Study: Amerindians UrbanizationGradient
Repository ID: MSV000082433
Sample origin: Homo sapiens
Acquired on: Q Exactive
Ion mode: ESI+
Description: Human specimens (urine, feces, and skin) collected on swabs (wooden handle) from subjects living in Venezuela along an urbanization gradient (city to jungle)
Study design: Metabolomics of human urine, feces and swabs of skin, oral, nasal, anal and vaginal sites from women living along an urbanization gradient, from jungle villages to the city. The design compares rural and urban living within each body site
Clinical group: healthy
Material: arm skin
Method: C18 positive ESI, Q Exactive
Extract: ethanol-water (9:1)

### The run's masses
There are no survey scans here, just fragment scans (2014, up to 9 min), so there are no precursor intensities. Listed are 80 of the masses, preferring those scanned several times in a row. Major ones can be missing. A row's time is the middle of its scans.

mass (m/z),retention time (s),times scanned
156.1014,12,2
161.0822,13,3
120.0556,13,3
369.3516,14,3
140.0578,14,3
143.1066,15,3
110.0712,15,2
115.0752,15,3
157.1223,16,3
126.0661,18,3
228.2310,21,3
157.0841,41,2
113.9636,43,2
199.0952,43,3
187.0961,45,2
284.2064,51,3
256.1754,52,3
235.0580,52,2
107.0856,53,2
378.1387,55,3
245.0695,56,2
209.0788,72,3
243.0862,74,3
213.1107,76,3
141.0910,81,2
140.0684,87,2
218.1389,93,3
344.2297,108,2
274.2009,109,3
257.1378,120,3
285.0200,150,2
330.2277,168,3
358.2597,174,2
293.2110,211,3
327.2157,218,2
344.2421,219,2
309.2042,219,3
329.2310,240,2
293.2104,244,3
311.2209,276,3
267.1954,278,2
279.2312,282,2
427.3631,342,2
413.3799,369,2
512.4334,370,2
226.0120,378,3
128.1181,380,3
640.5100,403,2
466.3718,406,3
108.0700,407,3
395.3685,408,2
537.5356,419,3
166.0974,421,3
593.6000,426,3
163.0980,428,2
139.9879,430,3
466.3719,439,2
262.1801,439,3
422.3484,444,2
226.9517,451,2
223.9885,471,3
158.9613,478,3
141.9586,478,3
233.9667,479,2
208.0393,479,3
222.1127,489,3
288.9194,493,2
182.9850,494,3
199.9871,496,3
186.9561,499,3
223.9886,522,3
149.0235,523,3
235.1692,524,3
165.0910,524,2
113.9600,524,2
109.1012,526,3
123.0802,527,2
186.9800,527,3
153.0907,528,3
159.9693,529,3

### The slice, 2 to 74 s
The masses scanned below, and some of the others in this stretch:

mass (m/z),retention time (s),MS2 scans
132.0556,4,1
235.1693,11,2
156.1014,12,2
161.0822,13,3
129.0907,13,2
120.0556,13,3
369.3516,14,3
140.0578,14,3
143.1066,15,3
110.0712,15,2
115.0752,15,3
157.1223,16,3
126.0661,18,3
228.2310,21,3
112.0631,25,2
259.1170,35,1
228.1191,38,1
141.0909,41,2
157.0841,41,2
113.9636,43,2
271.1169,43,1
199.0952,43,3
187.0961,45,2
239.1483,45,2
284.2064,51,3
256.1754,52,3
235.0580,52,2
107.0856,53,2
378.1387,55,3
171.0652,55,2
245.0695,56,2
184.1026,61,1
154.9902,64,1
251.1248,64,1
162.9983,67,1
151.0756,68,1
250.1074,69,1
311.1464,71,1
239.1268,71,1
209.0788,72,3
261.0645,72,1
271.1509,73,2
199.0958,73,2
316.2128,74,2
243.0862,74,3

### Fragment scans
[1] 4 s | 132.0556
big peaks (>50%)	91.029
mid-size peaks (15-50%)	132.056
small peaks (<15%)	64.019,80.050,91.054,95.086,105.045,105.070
The ion is C7H6N3+. (p = 1.00).
Annotated peaks: 91.029 C5H3N2+; 105.045 C6H5N2+; 132.056 C7H6N3+ (precursor)

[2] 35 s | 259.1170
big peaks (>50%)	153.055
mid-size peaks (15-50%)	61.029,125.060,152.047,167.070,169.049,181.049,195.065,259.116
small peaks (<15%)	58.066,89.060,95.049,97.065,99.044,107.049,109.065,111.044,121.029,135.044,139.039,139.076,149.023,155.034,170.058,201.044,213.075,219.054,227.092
Likely formula C12H18O6 ([M+H]+, ion C12H19O6+). (p = 0.96).
Annotated peaks: 61.029 C2H5O2+; 89.060 C4H9O2+; 95.049 C6H7O+; 97.065 C6H9O+; 107.049 C7H7O+; 109.065 C7H9O+; 111.044 C6H7O2+; 121.029 C7H5O2+; 125.060 C7H9O2+; 135.044 C8H7O2+; 139.039 C7H7O3+; 139.076 C8H11O2+; 152.047 C8H8O3+•; 153.055 C8H9O3+; 155.034 C7H7O4+; 167.070 C9H11O3+; 169.049 C8H9O4+; 181.049 C9H9O4+; 195.065 C10H11O4+; 213.075 C10H13O5+; 227.092 C11H15O5+; 259.116 C12H19O6+ (precursor)

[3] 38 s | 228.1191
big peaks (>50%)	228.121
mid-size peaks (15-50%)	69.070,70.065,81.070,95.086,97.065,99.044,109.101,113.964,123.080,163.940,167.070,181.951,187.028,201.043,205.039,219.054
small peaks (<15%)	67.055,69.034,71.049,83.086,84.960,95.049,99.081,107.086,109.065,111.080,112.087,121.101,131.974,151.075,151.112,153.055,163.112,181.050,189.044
Ion formula probably C9H19NNaO4+. This ion alone may not settle the call.

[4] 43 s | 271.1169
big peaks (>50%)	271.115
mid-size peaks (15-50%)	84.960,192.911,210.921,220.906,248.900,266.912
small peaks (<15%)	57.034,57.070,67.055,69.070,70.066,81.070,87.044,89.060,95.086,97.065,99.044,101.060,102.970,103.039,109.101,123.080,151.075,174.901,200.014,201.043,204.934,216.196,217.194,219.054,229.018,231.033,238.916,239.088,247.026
Losses from the precursor: C6H8O6 to 95.086. By mass alone: 109.101 C8H13+, 103.039 C4H7O3+, 101.060 C5H9O2+, 97.065 C6H9O+, 95.086 C7H11+, 89.060 C4H9O2+, 87.044 C4H7O2+, 81.070 C6H9+, 70.066 C4H8N+, 69.070 C5H9+, 67.055 C5H7+, 57.070 C4H9+, 57.034 C3H5O+. Formula: undetermined. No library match.

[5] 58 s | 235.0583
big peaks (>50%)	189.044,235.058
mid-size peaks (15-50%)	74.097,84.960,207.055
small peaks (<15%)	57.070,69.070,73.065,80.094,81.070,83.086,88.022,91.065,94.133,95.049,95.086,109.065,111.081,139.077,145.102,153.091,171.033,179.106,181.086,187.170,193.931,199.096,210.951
Ion formula probably C10H12NaO5+. This scan alone may not settle the call.

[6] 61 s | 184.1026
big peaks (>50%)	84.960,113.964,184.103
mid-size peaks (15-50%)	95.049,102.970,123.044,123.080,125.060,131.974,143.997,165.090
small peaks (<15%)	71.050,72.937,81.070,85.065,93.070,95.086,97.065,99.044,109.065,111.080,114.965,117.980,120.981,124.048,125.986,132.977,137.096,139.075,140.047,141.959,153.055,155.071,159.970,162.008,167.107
Ion formula probably C6H11N6O+. What was isolated is the M+1 isotope of that ion.

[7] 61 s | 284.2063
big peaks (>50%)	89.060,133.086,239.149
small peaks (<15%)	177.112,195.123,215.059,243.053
Likely formula C12H26O6 ([M+NH4]+, ion C12H30NO6+). (p = 0.85).
Possible structures for C12H26O6 [M+NH4]+ (probability): 3,6,9,12,15-Pentaoxaheptadecan-1-ol, CCOCCOCCOCCOCCOCCO (30%); something else (70%)
Annotated peaks: 89.060 C4H9O2+; 239.149 C10H23O6+

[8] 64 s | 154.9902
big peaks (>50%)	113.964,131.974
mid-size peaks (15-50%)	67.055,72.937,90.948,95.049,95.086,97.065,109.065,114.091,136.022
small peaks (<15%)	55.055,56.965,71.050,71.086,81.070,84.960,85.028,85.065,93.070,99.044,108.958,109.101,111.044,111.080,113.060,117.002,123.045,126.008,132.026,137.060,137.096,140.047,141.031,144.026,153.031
Probably not a sample metabolite as such: iron adduct ion, FeC4H7N2O+. (p = 0.89)

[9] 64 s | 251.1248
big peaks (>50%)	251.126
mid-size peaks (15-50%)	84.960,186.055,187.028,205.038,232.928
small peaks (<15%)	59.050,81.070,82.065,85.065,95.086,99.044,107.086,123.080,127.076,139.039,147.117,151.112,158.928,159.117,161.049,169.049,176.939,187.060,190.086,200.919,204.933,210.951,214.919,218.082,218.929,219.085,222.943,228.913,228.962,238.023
Ion formula probably C12H20NaO4+. This ion alone may not settle the call. Much of the strong signal is not assigned to this ion.

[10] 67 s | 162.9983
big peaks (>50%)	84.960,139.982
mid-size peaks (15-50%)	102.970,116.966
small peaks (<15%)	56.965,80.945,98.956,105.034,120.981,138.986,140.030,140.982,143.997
Likely inorganic or metal-containing ion. This scan alone may not settle the call. (p = 0.78)

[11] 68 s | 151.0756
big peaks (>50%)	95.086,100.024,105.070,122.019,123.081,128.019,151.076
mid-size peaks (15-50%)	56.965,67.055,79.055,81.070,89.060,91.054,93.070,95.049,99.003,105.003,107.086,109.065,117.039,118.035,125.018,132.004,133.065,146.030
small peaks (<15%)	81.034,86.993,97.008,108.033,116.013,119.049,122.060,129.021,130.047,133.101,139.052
Likely formula C9H10O2 ([M+H]+, ion C9H11O2+).

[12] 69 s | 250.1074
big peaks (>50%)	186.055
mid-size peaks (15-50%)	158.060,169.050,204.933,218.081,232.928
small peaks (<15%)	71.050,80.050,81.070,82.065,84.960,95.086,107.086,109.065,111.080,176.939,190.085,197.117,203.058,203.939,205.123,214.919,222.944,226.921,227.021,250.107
Likely formula C13H15NO4 ([M+H]+, ion C13H16NO4+). (p = 0.82).
Annotated peaks: 82.065 C5H8N+; 107.086 C8H11+; 111.080 C7H11O+; 158.060 C10H8NO+; 169.050 C8H9O4+; 186.055 C11H8NO2+; 190.085 C11H12NO2+; 203.058 C11H9NO3+•; 218.081 C12H12NO3+; 250.107 C13H16NO4+ (precursor)

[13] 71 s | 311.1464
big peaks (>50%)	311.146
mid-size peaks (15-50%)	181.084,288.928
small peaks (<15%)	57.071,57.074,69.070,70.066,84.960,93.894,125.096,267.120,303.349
By mass alone: 70.066 C4H8N+, 69.070 C5H9+, 57.071 C4H9+. Possible markers: 70.066 (proline immonium). Formula: undetermined. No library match.

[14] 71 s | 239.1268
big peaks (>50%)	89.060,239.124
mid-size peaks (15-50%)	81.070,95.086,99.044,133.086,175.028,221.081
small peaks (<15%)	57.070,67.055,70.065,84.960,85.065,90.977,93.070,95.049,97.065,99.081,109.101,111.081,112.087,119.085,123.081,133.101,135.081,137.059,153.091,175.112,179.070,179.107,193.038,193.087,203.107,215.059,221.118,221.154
Losses from the precursor: C2H4O2 to 179.107. Tentative formulas, best first: C13H19O4+, score 0.73. The first would be C13H18O4 as [M+H]+. If C13H19O4+: assigned product ions: 221.118 C13H17O3+, 203.107 C13H15O2+, 179.107 C11H15O2+, 179.070 C10H11O3+, 175.112 C12H15O+, 153.091 C9H13O2+, 137.059 C8H9O2+, 135.081 C9H11O+, 119.085 C9H11+, 111.081 C7H11O+, 109.101 C8H13+, 99.081 C6H11O+, 99.044 C5H7O2+, 97.065 C6H9O+, 95.086 C7H11+, 95.049 C6H7O+, 93.070 C7H9+, 89.060 C4H9O2+, 85.065 C5H9O+, 81.070 C6H9+, 67.055 C5H7+, 57.070 C4H9+. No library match.

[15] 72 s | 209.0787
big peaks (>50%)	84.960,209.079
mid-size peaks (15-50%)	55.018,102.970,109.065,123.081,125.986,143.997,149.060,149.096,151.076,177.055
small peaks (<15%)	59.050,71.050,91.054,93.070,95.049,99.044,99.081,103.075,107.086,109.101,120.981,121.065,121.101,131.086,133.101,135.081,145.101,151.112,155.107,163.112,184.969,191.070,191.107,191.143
The ion is C9H14NaO4+. This ion alone may not settle the call.

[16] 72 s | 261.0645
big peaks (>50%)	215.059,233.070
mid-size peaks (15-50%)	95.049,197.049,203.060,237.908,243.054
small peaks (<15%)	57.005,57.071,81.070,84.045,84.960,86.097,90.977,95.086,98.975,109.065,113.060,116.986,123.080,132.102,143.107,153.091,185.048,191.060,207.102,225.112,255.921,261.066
Likely metal adduct ion. (p = 0.63)

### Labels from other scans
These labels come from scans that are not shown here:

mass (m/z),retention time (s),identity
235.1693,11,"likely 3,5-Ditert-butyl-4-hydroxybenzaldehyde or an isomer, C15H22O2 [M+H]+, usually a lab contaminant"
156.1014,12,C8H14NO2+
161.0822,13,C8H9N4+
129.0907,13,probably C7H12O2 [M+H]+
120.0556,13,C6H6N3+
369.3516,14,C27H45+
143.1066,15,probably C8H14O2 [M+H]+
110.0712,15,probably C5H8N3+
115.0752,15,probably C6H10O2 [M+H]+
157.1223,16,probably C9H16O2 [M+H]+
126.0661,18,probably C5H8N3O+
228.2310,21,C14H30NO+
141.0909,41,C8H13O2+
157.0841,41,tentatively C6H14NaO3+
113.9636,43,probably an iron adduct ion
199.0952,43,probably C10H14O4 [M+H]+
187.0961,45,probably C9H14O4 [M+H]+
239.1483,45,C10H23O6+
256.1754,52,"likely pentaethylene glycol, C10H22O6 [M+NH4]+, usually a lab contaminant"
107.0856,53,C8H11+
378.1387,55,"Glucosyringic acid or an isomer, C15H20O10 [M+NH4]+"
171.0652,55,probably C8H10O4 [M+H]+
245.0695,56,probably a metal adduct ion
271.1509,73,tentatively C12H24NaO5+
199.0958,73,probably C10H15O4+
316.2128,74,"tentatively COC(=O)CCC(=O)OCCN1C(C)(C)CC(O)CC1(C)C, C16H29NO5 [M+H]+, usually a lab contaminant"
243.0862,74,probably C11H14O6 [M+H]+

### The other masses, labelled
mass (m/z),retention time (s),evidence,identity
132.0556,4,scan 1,C7H6N3+
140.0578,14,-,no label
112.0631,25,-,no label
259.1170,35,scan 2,probably C12H18O6 [M+H]+
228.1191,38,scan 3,tentatively C9H19NNaO4+
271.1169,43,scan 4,no label
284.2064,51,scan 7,probably C12H26O6 [M+NH4]+
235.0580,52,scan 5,tentatively C10H12NaO5+
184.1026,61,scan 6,perhaps an isotope peak of C6H11N6O+
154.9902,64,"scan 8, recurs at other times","probably an iron adduct ion (perhaps background, or a peak's tail)"
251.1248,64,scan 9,tentatively C12H20NaO4+ (the spectrum may be mixed)
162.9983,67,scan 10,probably an inorganic or metal-containing ion
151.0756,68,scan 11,probably C9H10O2 [M+H]+
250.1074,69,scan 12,probably C13H15NO4 [M+H]+
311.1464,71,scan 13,no label
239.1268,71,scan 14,no label
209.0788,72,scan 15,probably C9H14NaO4+
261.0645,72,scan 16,probably a metal adduct ion